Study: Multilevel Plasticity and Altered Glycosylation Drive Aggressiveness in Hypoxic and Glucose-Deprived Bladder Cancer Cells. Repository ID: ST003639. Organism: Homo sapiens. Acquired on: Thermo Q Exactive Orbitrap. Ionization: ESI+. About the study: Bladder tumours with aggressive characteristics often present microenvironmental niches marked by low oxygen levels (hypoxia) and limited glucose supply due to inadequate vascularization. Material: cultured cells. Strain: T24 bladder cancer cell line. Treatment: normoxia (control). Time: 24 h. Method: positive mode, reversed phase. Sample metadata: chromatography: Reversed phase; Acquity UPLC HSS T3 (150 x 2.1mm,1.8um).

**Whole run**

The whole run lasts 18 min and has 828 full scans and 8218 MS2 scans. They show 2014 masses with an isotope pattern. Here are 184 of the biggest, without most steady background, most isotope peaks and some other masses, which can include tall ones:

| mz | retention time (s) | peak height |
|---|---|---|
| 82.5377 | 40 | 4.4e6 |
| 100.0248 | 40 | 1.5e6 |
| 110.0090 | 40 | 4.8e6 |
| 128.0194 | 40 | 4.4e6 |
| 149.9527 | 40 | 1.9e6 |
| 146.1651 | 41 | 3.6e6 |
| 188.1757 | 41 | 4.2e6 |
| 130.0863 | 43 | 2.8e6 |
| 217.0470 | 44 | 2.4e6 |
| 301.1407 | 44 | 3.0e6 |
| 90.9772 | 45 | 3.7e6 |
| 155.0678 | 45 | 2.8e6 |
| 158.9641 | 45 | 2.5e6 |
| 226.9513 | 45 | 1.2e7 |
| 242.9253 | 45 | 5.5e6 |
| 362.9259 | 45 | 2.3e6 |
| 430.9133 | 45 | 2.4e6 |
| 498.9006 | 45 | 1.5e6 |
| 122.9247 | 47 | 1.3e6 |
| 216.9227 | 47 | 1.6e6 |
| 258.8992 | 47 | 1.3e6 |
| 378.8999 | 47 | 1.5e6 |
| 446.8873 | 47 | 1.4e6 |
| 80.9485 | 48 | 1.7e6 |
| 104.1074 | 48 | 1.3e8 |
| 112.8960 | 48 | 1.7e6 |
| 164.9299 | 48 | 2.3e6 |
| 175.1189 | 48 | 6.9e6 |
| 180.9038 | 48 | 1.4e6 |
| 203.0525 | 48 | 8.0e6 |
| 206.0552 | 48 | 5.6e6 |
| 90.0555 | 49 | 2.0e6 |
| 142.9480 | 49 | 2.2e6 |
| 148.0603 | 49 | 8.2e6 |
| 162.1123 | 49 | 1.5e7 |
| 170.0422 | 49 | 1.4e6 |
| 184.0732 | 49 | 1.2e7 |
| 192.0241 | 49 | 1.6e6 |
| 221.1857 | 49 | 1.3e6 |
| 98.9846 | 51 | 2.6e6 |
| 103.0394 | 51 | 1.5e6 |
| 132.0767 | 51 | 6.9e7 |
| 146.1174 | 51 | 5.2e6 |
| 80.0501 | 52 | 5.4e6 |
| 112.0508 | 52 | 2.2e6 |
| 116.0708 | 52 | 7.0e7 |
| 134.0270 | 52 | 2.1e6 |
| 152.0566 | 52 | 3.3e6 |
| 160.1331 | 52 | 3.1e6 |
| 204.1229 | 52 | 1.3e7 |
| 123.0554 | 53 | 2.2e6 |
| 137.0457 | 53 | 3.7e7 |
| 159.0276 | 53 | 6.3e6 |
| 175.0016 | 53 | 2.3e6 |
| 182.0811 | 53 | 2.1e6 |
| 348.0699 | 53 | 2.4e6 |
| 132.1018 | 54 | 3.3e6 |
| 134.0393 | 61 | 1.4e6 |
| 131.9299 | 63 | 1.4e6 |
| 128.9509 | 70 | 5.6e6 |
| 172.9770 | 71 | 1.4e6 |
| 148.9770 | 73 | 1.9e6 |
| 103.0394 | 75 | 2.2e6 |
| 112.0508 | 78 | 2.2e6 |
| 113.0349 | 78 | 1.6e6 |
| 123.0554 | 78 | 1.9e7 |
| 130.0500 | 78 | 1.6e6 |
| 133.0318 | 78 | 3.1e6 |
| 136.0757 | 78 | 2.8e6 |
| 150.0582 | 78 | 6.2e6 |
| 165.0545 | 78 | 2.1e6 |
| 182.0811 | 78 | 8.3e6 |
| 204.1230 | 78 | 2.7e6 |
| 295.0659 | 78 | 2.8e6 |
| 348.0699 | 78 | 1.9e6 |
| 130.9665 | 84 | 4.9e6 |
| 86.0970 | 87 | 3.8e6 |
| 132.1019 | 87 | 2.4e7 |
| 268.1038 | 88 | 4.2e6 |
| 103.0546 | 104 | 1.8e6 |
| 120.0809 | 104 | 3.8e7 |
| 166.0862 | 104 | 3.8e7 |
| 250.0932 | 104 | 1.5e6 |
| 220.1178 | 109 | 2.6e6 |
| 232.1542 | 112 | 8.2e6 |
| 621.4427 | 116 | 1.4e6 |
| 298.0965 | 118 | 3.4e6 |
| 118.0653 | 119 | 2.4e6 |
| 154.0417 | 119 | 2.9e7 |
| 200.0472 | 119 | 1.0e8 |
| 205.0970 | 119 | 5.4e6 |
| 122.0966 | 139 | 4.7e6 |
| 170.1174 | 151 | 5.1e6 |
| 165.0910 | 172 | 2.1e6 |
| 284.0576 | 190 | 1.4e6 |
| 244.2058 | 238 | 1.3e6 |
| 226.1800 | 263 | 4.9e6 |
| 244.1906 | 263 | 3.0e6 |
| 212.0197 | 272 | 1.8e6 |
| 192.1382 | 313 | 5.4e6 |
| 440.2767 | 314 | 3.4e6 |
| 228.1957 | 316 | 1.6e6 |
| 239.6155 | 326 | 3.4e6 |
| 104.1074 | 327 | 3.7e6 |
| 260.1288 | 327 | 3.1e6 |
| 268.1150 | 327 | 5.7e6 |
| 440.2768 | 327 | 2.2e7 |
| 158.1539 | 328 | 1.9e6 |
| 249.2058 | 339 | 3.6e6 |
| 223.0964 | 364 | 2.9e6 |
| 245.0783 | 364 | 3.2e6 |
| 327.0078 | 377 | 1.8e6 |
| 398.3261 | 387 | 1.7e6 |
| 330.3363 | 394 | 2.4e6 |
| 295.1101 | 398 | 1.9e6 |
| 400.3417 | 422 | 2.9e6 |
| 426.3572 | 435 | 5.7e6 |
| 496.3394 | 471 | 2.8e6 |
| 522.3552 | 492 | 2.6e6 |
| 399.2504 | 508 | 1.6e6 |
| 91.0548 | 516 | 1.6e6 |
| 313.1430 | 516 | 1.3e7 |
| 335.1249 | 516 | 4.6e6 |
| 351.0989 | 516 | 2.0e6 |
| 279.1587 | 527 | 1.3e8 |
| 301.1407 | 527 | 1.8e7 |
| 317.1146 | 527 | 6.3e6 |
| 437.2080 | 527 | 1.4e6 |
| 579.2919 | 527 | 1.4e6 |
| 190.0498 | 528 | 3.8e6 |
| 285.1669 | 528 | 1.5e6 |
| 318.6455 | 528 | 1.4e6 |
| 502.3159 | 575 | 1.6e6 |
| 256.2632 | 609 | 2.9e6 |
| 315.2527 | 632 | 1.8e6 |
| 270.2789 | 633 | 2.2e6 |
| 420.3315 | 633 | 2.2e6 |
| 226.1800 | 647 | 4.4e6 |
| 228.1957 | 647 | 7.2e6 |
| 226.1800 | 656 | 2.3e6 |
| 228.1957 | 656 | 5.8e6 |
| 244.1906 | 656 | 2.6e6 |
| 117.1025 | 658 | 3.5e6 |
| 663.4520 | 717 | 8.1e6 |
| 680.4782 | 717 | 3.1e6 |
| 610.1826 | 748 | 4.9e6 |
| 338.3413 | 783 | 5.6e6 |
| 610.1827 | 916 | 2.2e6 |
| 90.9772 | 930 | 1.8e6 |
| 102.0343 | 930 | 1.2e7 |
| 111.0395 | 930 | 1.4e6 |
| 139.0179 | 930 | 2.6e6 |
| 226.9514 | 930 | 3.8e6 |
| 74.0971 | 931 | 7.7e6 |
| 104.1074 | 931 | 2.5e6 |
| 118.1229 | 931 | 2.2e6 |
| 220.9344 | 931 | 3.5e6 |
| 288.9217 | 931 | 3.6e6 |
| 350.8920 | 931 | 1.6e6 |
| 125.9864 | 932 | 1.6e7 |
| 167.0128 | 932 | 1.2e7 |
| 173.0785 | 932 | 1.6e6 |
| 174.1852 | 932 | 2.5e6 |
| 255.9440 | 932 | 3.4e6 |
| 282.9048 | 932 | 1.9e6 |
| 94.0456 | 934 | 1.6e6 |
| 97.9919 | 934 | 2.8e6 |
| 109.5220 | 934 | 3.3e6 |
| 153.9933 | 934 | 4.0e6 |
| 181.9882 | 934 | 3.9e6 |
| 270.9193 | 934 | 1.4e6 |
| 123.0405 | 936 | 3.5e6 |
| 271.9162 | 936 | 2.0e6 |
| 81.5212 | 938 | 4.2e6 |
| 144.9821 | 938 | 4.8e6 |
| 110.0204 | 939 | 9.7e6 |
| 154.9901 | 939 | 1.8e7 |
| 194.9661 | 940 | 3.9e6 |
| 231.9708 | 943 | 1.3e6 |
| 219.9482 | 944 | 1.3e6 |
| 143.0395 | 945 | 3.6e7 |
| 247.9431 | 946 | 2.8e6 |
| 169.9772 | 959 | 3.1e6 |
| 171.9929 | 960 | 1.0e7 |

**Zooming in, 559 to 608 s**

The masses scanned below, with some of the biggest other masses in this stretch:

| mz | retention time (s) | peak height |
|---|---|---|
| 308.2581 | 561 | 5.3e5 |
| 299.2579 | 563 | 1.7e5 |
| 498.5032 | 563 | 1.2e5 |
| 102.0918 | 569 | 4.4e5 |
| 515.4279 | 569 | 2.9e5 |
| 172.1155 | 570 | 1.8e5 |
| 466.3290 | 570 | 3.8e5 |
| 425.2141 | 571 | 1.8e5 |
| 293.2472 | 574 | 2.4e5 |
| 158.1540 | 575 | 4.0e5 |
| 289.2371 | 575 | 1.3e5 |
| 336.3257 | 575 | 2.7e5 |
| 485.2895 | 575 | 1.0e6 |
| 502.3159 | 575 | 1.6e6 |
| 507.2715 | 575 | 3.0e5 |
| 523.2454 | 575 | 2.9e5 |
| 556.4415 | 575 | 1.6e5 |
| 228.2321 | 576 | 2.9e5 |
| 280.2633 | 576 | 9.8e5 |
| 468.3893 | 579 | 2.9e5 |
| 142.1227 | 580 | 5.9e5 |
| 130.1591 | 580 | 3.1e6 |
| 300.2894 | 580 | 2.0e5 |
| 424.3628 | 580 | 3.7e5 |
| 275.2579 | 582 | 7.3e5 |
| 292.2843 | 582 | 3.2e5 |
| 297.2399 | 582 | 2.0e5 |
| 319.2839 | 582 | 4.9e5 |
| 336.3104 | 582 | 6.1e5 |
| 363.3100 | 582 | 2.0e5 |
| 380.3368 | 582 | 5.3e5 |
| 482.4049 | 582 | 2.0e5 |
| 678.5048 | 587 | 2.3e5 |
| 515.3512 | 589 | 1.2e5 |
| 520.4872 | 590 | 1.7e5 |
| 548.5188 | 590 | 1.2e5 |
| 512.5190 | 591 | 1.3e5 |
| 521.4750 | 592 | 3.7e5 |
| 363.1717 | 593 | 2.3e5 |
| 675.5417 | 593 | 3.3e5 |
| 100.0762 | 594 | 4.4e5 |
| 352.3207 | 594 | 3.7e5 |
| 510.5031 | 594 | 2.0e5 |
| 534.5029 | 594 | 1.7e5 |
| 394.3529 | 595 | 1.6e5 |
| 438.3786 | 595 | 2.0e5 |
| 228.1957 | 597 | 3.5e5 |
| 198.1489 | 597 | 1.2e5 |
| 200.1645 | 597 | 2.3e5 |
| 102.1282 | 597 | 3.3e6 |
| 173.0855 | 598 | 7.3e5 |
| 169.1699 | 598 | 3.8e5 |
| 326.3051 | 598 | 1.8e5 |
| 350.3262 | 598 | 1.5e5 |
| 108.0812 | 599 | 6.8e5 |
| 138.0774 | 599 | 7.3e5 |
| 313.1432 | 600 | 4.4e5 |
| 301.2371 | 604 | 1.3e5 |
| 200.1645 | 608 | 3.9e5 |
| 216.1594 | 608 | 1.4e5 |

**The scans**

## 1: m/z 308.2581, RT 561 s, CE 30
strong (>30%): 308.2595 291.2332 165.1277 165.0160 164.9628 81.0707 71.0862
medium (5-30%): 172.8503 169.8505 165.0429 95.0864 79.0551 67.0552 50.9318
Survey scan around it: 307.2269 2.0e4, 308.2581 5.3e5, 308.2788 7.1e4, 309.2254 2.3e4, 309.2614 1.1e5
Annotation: Composition C19H34NO2+; not identified further. Confidence 0.95.
Peaks: 308.2595: C19H34NO2+ precursor; 291.2332: C19H31O2+; 165.1277: C11H17O+; 95.0864: C7H11+; 81.0707: C6H9+; 79.0551: C6H7+; 71.0862: C5H11+; 67.0552: C5H7+

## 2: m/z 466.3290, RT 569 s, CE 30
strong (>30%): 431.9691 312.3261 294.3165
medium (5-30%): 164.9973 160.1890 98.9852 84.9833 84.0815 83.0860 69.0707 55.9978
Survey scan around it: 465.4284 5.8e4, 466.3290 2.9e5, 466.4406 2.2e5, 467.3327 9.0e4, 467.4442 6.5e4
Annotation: Likely formula C23H48NO6P ([M+H]+, ion C23H49NO6P+). Confidence 0.93.
Structure candidates for C23H48NO6P [M+H]+, most likely first: CCCCCCCCC=CCCCCCCCCNCCOP(=O)(O)OCC(O)CO (in silico), p=0.14; CCCCCCCCC=CCCCCCCCCC(CN)OP(=O)(O)OCC(O)CO, p=0.05; none of these, p=0.81
Peaks: 294.3165: C20H40N+; 98.9852: H4O4P+; 84.0815: C5H10N+; 83.0860: C6H11+; 69.0707: C5H9+

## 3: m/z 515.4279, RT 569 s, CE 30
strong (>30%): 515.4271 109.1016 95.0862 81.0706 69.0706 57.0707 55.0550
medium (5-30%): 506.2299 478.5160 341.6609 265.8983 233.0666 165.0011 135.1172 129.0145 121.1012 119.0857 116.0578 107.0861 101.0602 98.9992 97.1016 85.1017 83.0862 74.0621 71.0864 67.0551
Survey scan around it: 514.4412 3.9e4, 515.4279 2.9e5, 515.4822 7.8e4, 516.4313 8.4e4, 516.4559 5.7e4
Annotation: Fragments with one fitting formula: 135.1172 C10H15+, 121.1012 C9H13+, 119.0857 C9H11+, 109.1016 C8H13+, 107.0861 C8H11+, 101.0602 C5H9O2+, 97.1016 C7H13+, 95.0862 C7H11+, 85.1017 C6H13+, 83.0862 C6H11+, 81.0706 C6H9+, 71.0864 C5H11+, 69.0706 C5H9+, 67.0551 C5H7+, 57.0707 C4H9+, 55.0550 C4H7+. Formula: undetermined. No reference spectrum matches.

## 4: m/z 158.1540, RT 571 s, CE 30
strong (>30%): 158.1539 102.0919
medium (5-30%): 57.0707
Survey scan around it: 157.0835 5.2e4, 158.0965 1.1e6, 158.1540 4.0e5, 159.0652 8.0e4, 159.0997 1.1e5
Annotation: Likely formula C9H19NO ([M+H]+, ion C9H20NO+). Confidence 0.98.
Peaks: 158.1539: C9H20NO+ precursor; 102.0919: C5H12NO+; 57.0707: C4H9+

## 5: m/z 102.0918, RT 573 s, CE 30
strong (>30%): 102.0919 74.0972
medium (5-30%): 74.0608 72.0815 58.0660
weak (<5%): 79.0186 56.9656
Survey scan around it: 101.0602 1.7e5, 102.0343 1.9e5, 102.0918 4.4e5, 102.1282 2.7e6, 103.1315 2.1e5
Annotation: Composition C5H12NO+; not identified further. Confidence 0.94.
Peaks: 102.0919: C5H12NO+ precursor; 74.0972: C4H12N+; 74.0608: C3H8NO+; 72.0815: C4H10N+; 58.0660: C3H8N+

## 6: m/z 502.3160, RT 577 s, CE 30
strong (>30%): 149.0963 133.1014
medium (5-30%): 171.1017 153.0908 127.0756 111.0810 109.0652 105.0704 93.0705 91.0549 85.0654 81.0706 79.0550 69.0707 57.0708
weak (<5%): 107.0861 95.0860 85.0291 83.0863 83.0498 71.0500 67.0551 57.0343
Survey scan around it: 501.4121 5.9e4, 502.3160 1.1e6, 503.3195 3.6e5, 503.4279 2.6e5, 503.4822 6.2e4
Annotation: Likely CCCc1ccc(C2OC(C(O)CO)C3OC(c4ccc(CCC)cc4)OC(CCC)C3O2)cc1 (C29H40O6, [M+NH4]+). Confidence 0.79. Likely class: Benzene and substituted derivatives.
Structure candidates for C29H40O6 [M+NH4]+, most likely first: CCCc1ccc(C2OC(C(O)CO)C3OC(c4ccc(CCC)cc4)OC(CCC)C3O2)cc1, p=0.79; none of these, p=0.21
Peaks: 171.1017: C9H15O3+; 153.0908: C9H13O2+; 149.0963: C10H13O+; 133.1014: C10H13+; 127.0756: C7H11O2+; 111.0810: C7H11O+; 109.0652: C7H9O+; 105.0704: C8H9+; 93.0705: C7H9+; 91.0549: C7H7+ benzyl/tropylium; 85.0654: C5H9O+; 85.0291: C4H5O2+; 81.0706: C6H9+; 79.0550: C6H7+; 69.0707: C5H9+; 67.0551: C5H7+; 57.0708: C4H9+

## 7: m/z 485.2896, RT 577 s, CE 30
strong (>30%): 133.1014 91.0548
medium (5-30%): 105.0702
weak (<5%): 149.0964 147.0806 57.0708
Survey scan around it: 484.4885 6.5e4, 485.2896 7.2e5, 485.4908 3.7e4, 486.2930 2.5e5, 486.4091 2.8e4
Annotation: Appears at about the same time as scan 6, and the two masses fit one molecule, C29H40O6, as [M+NH4]+ there and [M+H]+ here. Level 3: C29H40O6 | [M+H]+ | CCCc1ccc(C2OC(C(O)CO)C3OC(c4ccc(CCC)cc4)OC(CCC)C3O2)cc1 or isomer.
Peaks: 149.0964: C10H13O+; 147.0806: C10H11O+; 133.1014: C10H13+; 105.0702: C8H9+; 91.0548: C7H7+

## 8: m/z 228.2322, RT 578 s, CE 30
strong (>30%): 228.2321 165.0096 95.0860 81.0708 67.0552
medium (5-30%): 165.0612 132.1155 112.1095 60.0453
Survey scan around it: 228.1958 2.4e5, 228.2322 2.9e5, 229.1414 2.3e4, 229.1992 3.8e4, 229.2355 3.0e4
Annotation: Composition C14H30NO+; not identified further. Confidence 0.97.
Peaks: 228.2321: C14H30NO+ precursor; 95.0860: C7H11+; 81.0708: C6H9+; 67.0552: C5H7+; 60.0453: C2H6NO+

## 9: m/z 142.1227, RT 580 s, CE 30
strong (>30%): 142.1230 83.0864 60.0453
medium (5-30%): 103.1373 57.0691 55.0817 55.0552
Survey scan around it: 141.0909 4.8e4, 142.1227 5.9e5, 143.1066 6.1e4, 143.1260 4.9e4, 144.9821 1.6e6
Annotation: Likely formula C8H15NO ([M+H]+, ion C8H16NO+). Confidence 0.90.
Structure candidates for C8H15NO [M+H]+, most likely first: N-Cyclohexylacetamide, CC(=O)NC1CCCCC1, p=0.47; none of these, p=0.53
Peaks: 142.1230: C8H16NO+ precursor; 83.0864: C6H11+; 60.0453: C2H6NO+; 55.0552: C4H7+

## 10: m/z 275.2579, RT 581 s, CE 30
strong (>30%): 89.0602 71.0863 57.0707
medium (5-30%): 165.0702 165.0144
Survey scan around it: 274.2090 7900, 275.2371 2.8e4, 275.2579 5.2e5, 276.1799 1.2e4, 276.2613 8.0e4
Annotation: Composition C16H35O3+; not identified further. Confidence 0.99.
Structure candidates for C16H34O3 [M+H]+, most likely first: 2-(2-dodecoxyethoxy)ethanol, CCCCCCCCCCCCOCCOCCO, p=0.22; 2-[2-(9-methylundecoxy)ethoxy]ethanol, CCC(C)CCCCCCCCOCCOCCO, p=0.03; none of these, p=0.75
Peaks: 71.0863: C5H11+; 57.0707: C4H9+

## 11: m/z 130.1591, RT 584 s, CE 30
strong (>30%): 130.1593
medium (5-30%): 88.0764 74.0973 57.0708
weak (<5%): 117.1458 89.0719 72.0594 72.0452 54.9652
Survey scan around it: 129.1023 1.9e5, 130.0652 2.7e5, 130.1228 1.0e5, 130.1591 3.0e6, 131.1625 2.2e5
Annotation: Composition C8H20N+; not identified further. Confidence 0.99.
Peaks: 130.1593: C8H20N+ precursor; 74.0973: C4H12N+; 57.0708: C4H9+

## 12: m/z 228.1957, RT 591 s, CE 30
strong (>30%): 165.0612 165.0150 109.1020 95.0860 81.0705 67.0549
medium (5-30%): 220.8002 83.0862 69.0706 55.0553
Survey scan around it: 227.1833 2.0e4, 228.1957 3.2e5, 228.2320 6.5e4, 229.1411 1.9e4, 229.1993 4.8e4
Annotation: Composition C13H26NO2+; not identified further. Confidence 1.00.
Peaks: 109.1020: C8H13+; 95.0860: C7H11+; 83.0862: C6H11+; 81.0705: C6H9+; 69.0706: C5H9+; 67.0549: C5H7+; 55.0553: C4H7+

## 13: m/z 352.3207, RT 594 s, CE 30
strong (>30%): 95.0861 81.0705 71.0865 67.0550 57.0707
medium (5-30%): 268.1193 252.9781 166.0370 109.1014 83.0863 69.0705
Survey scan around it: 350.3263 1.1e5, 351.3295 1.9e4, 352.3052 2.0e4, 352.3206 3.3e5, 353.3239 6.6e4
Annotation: Composition C22H42NO2+; not identified further. Confidence 0.99.
Peaks: 109.1014: C8H13+; 95.0861: C7H11+; 83.0863: C6H11+; 81.0705: C6H9+; 71.0865: C5H11+; 69.0705: C5H9+; 67.0550: C5H7+; 57.0707: C4H9+

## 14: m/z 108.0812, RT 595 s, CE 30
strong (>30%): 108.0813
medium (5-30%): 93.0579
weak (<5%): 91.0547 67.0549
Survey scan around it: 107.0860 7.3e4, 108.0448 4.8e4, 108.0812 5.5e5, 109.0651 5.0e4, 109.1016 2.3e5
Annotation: Composition C7H10N+; not identified further. Confidence 0.99.
Peaks: 108.0813: C7H10N+ precursor; 93.0579: C6H7N+•; 91.0547: C7H7+; 67.0549: C5H7+

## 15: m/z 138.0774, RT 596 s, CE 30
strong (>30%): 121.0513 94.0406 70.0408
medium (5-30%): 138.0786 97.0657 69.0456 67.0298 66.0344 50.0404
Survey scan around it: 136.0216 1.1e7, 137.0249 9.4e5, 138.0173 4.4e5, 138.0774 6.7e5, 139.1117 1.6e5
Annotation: Likely formula C5H7N5 ([M+H]+, ion C5H8N5+). Confidence 0.73.
Peaks: 138.0786: C5H8N5+ precursor; 121.0513: C5H5N4+; 94.0406: C4H4N3+; 69.0456: C3H5N2+; 67.0298: C3H3N2+

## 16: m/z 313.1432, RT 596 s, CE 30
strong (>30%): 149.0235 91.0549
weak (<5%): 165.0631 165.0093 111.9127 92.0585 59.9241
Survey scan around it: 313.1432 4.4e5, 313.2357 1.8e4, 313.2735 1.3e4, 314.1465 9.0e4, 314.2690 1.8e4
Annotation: Benzyl butyl phthalate, CCCCOC(=O)c1ccccc1C(=O)OCc1ccccc1 or a close isomer (C19H20O4, [M+H]+). Confidence 0.96.
Peaks: 149.0235: C8H5O3+; 91.0549: C7H7+

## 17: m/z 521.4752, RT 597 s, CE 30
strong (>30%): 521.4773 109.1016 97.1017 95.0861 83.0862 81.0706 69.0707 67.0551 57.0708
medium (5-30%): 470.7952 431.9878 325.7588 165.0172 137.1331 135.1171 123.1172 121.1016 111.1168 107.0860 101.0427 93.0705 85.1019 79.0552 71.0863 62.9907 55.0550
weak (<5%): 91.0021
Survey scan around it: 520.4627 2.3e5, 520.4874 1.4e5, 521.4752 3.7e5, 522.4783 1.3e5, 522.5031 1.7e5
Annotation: Fragments with one fitting formula: 137.1331 C10H17+, 135.1171 C10H15+, 123.1172 C9H15+, 121.1016 C9H13+, 111.1168 C8H15+, 109.1016 C8H13+, 107.0860 C8H11+, 97.1017 C7H13+, 95.0861 C7H11+, 93.0705 C7H9+, 85.1019 C6H13+, 83.0862 C6H11+, 81.0706 C6H9+, 79.0552 C6H7+, 71.0863 C5H11+, 69.0707 C5H9+, 67.0551 C5H7+, 55.0550 C4H7+. Ranked ion formulas (unconfirmed): C34H65OS+ 0.49. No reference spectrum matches.

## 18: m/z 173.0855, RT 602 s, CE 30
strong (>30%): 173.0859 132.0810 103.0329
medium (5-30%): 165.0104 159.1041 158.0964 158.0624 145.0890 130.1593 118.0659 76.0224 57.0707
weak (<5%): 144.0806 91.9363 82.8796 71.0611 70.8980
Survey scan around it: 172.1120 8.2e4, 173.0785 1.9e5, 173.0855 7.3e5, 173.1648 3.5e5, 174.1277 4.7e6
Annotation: Best ion formula, uncertain: C6H13N4S+.

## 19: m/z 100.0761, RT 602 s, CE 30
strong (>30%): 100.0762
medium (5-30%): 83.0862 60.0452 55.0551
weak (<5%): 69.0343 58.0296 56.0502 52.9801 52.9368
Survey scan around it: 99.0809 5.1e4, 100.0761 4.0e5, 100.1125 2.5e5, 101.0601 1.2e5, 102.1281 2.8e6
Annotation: Best ion formula, uncertain: C5H10NO+. Confidence 0.88.
Structure candidates for C5H9NO [M+H]+, most likely first: alpha-Valerolactam, CCCC1NC1=O, p=0.10; none of these, p=0.90
Peaks: 100.0762: C5H10NO+ precursor; 69.0343: C4H5O+; 60.0452: C2H6NO+; 58.0296: C2H4NO+; 56.0502: C3H6N+; 55.0551: C4H7+

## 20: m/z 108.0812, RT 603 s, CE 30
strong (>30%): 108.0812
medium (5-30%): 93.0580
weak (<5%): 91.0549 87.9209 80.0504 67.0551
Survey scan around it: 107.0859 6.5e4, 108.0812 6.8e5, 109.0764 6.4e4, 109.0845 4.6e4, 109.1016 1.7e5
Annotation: Likely formula C7H9N ([M+H]+, ion C7H10N+). Confidence 0.86.
Structure candidates for C7H9N [M+H]+, most likely first: 3-ethylpyridine, CCc1cccnc1, p=0.37; N-Methylaniline, CNc1ccccc1, p=0.06; 4-Methylaniline, Cc1ccc(N)cc1, p=0.05; none of these, p=0.52
Peaks: 108.0812: C7H10N+ precursor; 93.0580: C6H7N+•; 91.0549: C7H7+; 80.0504: C5H6N+; 67.0551: C5H7+

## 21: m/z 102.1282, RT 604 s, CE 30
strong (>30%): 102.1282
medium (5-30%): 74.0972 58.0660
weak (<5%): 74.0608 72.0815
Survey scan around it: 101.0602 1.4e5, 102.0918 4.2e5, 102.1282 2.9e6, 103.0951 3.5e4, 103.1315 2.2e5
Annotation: Likely Triethylamine, CCN(CC)CC (C6H15N, [M+H]+). Confidence 0.77.
Structure candidates for C6H15N [M+H]+, most likely first: Triethylamine, CCN(CC)CC, p=0.77; none of these, p=0.23
Peaks: 102.1282: C6H16N+ precursor; 74.0972: C4H12N+; 72.0815: C4H10N+; 58.0660: C3H8N+

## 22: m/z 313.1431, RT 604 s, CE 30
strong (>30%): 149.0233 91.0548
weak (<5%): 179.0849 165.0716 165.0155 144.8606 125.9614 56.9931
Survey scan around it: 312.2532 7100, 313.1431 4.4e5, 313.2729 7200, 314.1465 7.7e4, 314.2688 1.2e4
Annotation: Tentatively Benzyl butyl phthalate, CCCCOC(=O)c1ccccc1C(=O)OCc1ccccc1 or a related isomer (C19H20O4, [M+H]+). Confidence 0.64.
Peaks: 149.0233: C8H5O3+; 91.0548: C7H7+

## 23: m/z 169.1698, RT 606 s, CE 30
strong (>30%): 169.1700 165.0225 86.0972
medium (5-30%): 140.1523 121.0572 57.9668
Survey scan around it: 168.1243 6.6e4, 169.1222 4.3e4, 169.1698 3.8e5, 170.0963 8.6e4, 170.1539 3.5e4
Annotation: Likely formula C10H20N2 ([M+H]+, ion C10H21N2+). Confidence 0.83.
Structure candidates for C10H20N2 [M+H]+, most likely first: 4-Piperidinopiperidine, C1CCN(C2CCNCC2)CC1, p=0.41; 3-methyl-2-[[methyl(propan-2-yl)amino]methyl]butanenitrile, CC(C)C(C#N)CN(C)C(C)C, p=0.05; none of these, p=0.54
Peaks: 169.1700: C10H21N2+ precursor; 86.0972: C5H12N+

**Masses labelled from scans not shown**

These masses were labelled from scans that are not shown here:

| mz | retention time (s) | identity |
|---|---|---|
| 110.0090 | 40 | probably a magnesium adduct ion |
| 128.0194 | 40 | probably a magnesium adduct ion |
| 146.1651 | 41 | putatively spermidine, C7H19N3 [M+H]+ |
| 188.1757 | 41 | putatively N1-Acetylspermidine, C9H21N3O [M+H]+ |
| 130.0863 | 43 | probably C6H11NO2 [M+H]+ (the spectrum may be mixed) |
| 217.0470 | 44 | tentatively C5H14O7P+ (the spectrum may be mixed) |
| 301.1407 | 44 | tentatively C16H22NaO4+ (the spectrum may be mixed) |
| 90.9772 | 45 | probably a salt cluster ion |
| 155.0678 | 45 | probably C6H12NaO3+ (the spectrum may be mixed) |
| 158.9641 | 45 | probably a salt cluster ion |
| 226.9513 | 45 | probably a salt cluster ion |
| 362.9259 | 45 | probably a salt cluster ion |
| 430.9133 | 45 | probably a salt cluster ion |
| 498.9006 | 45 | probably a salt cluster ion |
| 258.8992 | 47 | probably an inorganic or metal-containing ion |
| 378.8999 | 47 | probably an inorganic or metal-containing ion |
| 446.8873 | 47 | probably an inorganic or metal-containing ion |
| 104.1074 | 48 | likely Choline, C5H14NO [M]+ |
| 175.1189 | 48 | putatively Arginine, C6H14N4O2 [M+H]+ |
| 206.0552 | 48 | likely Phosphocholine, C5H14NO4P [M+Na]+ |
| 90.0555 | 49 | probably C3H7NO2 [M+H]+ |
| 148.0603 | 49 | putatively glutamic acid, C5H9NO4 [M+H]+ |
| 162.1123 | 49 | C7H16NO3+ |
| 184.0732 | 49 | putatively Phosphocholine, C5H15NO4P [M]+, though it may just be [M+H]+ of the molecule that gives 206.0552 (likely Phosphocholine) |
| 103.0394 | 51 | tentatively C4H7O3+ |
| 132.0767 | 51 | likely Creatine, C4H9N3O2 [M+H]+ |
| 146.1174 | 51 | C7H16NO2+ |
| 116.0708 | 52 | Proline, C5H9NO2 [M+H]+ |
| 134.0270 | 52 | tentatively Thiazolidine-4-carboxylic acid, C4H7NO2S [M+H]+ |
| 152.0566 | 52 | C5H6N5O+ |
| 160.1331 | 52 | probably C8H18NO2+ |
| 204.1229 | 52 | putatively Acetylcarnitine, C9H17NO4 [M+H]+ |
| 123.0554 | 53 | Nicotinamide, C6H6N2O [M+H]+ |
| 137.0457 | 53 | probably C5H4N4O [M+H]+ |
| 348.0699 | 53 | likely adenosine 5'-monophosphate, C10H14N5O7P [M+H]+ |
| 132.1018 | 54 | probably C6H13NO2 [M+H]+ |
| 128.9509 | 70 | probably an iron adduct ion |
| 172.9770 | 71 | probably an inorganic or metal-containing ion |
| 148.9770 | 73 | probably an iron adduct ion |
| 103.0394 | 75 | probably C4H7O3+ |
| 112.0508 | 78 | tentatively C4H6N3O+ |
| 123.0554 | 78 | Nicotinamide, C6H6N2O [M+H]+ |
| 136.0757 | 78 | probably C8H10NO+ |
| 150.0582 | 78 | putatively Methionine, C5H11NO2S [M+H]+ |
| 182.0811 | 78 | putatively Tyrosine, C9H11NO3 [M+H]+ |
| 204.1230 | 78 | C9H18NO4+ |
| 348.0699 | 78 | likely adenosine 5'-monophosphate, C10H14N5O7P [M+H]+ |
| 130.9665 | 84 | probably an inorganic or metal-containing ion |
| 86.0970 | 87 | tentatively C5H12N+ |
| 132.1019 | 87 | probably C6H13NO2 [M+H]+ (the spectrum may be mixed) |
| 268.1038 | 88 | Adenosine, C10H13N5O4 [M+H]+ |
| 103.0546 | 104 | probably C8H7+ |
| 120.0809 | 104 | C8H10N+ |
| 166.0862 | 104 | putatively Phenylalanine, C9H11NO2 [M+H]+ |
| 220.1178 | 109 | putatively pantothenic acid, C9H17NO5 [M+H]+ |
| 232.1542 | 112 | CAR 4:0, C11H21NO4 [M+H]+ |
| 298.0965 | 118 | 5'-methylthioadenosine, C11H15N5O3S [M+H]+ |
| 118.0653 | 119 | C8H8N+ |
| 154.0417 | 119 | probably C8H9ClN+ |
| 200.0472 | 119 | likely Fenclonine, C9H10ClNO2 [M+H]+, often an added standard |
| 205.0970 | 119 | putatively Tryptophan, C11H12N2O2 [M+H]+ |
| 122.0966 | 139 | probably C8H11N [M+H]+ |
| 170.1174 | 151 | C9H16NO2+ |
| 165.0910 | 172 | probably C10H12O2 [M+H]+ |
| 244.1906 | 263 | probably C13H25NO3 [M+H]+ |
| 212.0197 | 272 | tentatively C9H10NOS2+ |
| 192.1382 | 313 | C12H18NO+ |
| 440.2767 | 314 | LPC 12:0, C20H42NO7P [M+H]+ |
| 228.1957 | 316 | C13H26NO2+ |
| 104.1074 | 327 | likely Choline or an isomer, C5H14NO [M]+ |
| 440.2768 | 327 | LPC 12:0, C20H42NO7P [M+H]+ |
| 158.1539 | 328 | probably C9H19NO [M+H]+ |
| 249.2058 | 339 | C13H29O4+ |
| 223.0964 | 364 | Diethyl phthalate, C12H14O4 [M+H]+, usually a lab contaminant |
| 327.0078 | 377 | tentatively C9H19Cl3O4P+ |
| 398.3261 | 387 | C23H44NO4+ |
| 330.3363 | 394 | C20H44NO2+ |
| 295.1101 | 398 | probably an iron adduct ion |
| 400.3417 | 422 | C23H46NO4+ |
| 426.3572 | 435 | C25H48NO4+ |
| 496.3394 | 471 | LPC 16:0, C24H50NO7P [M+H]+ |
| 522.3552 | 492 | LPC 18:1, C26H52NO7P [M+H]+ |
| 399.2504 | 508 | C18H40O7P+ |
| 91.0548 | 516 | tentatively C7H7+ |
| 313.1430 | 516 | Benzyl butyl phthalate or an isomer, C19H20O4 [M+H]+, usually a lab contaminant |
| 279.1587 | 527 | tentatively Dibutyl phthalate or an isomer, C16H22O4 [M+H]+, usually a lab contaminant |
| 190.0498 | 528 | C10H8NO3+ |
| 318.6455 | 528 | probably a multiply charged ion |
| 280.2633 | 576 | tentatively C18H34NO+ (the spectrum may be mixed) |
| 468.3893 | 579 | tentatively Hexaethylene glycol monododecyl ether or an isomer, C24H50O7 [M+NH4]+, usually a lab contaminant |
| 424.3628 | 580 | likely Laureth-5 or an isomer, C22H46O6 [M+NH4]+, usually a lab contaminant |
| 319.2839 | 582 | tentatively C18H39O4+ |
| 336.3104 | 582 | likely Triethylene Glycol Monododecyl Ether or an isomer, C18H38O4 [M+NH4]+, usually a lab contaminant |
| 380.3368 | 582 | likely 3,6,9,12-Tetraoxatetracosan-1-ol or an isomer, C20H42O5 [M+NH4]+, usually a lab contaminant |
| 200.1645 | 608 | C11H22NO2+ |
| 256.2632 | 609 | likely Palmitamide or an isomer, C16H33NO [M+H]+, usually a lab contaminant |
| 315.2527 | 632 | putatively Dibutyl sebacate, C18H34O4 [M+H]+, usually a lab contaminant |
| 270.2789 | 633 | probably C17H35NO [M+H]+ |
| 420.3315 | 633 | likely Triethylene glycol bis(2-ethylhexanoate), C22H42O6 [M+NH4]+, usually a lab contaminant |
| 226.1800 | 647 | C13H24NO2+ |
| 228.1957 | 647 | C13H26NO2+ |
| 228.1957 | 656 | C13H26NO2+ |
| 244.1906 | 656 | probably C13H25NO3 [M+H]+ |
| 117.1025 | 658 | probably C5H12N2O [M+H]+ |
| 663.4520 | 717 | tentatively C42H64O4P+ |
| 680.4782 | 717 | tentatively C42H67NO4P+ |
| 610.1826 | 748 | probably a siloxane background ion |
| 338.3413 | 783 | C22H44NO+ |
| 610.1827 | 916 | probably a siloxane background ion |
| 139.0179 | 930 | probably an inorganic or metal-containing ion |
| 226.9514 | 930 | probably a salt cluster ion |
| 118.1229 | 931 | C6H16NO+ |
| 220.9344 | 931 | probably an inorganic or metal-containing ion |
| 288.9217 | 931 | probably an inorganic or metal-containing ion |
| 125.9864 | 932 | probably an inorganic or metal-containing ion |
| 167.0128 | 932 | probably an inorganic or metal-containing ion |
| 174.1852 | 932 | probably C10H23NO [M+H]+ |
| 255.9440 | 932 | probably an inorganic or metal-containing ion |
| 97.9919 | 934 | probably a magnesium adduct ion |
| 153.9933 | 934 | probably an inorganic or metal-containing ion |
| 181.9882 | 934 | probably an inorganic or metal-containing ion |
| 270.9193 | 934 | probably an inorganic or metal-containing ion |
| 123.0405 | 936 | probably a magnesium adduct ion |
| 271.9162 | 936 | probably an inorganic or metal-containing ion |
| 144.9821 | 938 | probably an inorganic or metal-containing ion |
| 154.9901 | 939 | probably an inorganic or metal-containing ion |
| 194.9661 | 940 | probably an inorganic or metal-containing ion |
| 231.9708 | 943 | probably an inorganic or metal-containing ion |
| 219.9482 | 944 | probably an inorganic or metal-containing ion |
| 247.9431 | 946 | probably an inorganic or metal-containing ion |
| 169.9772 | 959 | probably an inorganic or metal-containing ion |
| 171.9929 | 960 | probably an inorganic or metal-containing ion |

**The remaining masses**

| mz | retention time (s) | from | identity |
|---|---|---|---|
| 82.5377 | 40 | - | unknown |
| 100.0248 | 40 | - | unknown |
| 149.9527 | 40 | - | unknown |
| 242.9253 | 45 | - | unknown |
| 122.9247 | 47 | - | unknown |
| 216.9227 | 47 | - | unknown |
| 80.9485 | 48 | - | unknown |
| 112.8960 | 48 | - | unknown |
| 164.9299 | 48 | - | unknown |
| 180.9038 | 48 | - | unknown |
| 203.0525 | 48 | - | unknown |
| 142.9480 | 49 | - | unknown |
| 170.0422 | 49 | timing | probably [M+Na]+ of the molecule that gives 148.0603 (putatively glutamic acid) |
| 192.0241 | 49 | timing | probably [M+2Na-H]+ of the molecule that gives 148.0603 (putatively glutamic acid) |
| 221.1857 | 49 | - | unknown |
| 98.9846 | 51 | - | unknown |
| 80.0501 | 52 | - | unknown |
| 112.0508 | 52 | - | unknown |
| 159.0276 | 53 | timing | probably [M+Na]+ of the molecule that gives 137.0457 (C5H4N4O) |
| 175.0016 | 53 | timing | probably [M+K]+ of the molecule that gives 137.0457 (C5H4N4O) |
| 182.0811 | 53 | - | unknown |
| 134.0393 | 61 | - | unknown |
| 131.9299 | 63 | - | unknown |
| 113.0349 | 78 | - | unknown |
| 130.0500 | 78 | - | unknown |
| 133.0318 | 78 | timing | probably [M+H-NH3]+ of the molecule that gives 150.0582 (putatively Methionine) |
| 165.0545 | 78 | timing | probably [M+H-NH3]+ of the molecule that gives 182.0811 (putatively Tyrosine) |
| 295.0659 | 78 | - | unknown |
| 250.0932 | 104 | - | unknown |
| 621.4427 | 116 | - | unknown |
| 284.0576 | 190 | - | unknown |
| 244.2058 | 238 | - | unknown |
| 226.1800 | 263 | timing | probably [M+H-H2O]+ of the molecule that gives 244.1906 (C13H25NO3) |
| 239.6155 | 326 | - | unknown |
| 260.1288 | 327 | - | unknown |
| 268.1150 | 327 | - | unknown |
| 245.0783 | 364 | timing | probably [M+Na]+ of the molecule that gives 223.0964 (Diethyl phthalate), usually a lab contaminant |
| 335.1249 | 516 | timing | probably [M+Na]+ of the molecule that gives 313.1430 (Benzyl butyl phthalate or an isomer), usually a lab contaminant |
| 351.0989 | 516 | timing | probably [M+K]+ of the molecule that gives 313.1430 (Benzyl butyl phthalate or an isomer), usually a lab contaminant |
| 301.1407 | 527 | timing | probably [M+Na]+ of the molecule that gives 279.1587 (tentatively Dibutyl phthalate or an isomer), usually a lab contaminant |
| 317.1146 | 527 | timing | probably [M+K]+ of the molecule that gives 279.1587 (tentatively Dibutyl phthalate or an isomer), usually a lab contaminant |
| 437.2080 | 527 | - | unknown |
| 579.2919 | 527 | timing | probably [2M+Na]+ of the molecule that gives 279.1587 (tentatively Dibutyl phthalate or an isomer), usually a lab contaminant |
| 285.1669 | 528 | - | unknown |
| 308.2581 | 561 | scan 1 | C19H34NO2+ |
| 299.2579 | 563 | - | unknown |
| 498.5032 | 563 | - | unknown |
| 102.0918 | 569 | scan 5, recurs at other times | C5H12NO+ (perhaps background, or a peak's tail) |
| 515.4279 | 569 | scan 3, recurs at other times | unknown (perhaps background, or a peak's tail) |
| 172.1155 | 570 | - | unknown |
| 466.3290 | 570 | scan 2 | probably C23H48NO6P [M+H]+ |
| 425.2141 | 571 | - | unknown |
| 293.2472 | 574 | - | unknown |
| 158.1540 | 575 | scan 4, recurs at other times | probably C9H19NO [M+H]+ (perhaps background, or a peak's tail) |
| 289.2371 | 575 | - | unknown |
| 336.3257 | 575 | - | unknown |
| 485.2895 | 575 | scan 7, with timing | probably [M+H]+ of the molecule that gives 502.3159 (C29H40O6) |
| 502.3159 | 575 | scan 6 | likely CCCc1ccc(C2OC(C(O)CO)C3OC(c4ccc(CCC)cc4)OC(CCC)C3O2)cc1, C29H40O6 [M+NH4]+ |
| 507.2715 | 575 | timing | probably [M+Na]+ of the molecule that gives 502.3159 (C29H40O6) |
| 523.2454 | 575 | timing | probably [M+K]+ of the molecule that gives 502.3159 (C29H40O6) |
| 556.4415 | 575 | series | likely a PEG-type polymer or detergent, one of a series 44.026 Da apart in neutral mass |
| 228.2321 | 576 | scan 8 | C14H30NO+ |
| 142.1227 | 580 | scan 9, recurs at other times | probably C8H15NO [M+H]+ (perhaps background, or a peak's tail) |
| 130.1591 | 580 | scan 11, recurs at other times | C8H20N+ (perhaps background, or a peak's tail) |
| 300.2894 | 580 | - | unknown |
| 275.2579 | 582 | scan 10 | C16H35O3+, which with 297.2399 and 292.2843 fits [M+H]+ of C16H34O3 |
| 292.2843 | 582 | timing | probably [M+NH4]+ of the molecule that gives 275.2579 (C16H34O3) |
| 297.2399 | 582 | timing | probably [M+Na]+ of the molecule that gives 275.2579 (C16H34O3) |
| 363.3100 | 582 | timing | probably [M+H]+ of the molecule that gives 380.3368 (likely 3,6,9,12-Tetraoxatetracosan-1-ol or an isomer), usually a lab contaminant |
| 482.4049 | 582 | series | likely a PEG-type polymer or detergent, one of a series 44.026 Da apart in neutral mass |
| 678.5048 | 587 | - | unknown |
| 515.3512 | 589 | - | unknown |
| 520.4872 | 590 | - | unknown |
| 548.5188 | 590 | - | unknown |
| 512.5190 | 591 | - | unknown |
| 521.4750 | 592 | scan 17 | unknown |
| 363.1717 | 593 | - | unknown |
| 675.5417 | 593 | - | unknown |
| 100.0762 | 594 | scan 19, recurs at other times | tentatively C5H10NO+ (perhaps background, or a peak's tail) |
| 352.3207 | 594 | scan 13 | C22H42NO2+ |
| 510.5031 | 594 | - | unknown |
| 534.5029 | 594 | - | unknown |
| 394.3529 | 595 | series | likely a PEG-type polymer or detergent, one of a series 44.026 Da apart in neutral mass |
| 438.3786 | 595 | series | likely a PEG-type polymer or detergent, one of a series 44.026 Da apart in neutral mass |
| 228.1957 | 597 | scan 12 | C13H26NO2+ |
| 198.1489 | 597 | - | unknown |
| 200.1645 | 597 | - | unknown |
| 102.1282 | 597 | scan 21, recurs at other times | likely Triethylamine, C6H15N [M+H]+, usually a lab contaminant (perhaps background, or a peak's tail) |
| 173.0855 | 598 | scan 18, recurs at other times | tentatively C6H13N4S+ (perhaps background, or a peak's tail) |
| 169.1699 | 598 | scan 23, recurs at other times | probably C10H20N2 [M+H]+ (perhaps background, or a peak's tail) |
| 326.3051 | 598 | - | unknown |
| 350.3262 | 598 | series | likely a PEG-type polymer or detergent, one of a series 44.026 Da apart in neutral mass |
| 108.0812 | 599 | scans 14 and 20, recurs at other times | probably C7H9N [M+H]+ (perhaps background, or a peak's tail) |
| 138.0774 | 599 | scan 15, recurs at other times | probably C5H7N5 [M+H]+ (perhaps background, or a peak's tail) |
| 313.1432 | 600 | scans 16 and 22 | Benzyl butyl phthalate or an isomer, C19H20O4 [M+H]+, usually a lab contaminant |
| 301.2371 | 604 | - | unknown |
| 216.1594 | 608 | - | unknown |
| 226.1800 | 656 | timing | probably [M+H-H2O]+ of the molecule that gives 244.1906 (C13H25NO3) |
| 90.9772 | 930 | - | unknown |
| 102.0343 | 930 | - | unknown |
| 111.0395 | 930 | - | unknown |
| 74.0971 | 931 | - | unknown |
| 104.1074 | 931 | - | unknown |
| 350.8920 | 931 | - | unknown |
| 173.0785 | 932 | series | likely a PEG-type polymer or detergent, one of a series 44.026 Da apart in neutral mass |
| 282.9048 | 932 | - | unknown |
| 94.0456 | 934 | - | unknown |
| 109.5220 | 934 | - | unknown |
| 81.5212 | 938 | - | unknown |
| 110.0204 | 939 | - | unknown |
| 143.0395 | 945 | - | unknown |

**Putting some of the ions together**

- At 49 s, 3 masses probably come from one molecule, putatively glutamic acid (C5H9NO4): 148.0603 [M+H]+, 170.0422 [M+Na]+ and 192.0241 [M+2Na-H]+.
- At 53 s, 3 masses probably come from one molecule, C5H4N4O: 137.0457 [M+H]+, 159.0276 [M+Na]+ and 175.0016 [M+K]+.
- At 78 s, 2 masses probably come from one molecule, putatively Tyrosine (C9H11NO3): 182.0811 [M+H]+ and 165.0545 [M+H-NH3]+.
- At 78 s, 2 masses probably come from one molecule, putatively Methionine (C5H11NO2S): 150.0582 [M+H]+ and 133.0318 [M+H-NH3]+.
- At 263 s, 2 masses probably come from one molecule, C13H25NO3: 244.1906 [M+H]+ and 226.1800 [M+H-H2O]+.
- At 364 s, 2 masses probably come from one molecule, Diethyl phthalate (C12H14O4), usually a lab contaminant: 223.0964 [M+H]+ and 245.0783 [M+Na]+.
- At 516 s, 3 masses probably come from one molecule, Benzyl butyl phthalate or an isomer (C19H20O4), usually a lab contaminant: 313.1430 [M+H]+, 335.1249 [M+Na]+ and 351.0989 [M+K]+.
- At 527 s, 4 masses probably come from one molecule, tentatively Dibutyl phthalate or an isomer (C16H22O4), usually a lab contaminant: 279.1587 [M+H]+, 301.1407 [M+Na]+, 317.1146 [M+K]+ and 579.2919 [2M+Na]+.
- At 575 s, 4 masses probably come from one molecule, likely CCCc1ccc(C2OC(C(O)CO)C3OC(c4ccc(CCC)cc4)OC(CCC)C3O2)cc1 (C29H40O6): 502.3159 [M+NH4]+, 485.2895 [M+H]+, 507.2715 [M+Na]+ and 523.2454 [M+K]+.
- At 582 s, 2 masses probably come from one molecule, likely 3,6,9,12-Tetraoxatetracosan-1-ol or an isomer (C20H42O5), usually a lab contaminant: 380.3368 [M+NH4]+ and 363.3100 [M+H]+.
- At 582 s, 3 masses probably come from one molecule, C16H34O3: 275.2579 [M+H]+, 297.2399 [M+Na]+ and 292.2843 [M+NH4]+.
- At 656 s, 2 masses probably come from one molecule, C13H25NO3: 244.1906 [M+H]+ and 226.1800 [M+H-H2O]+.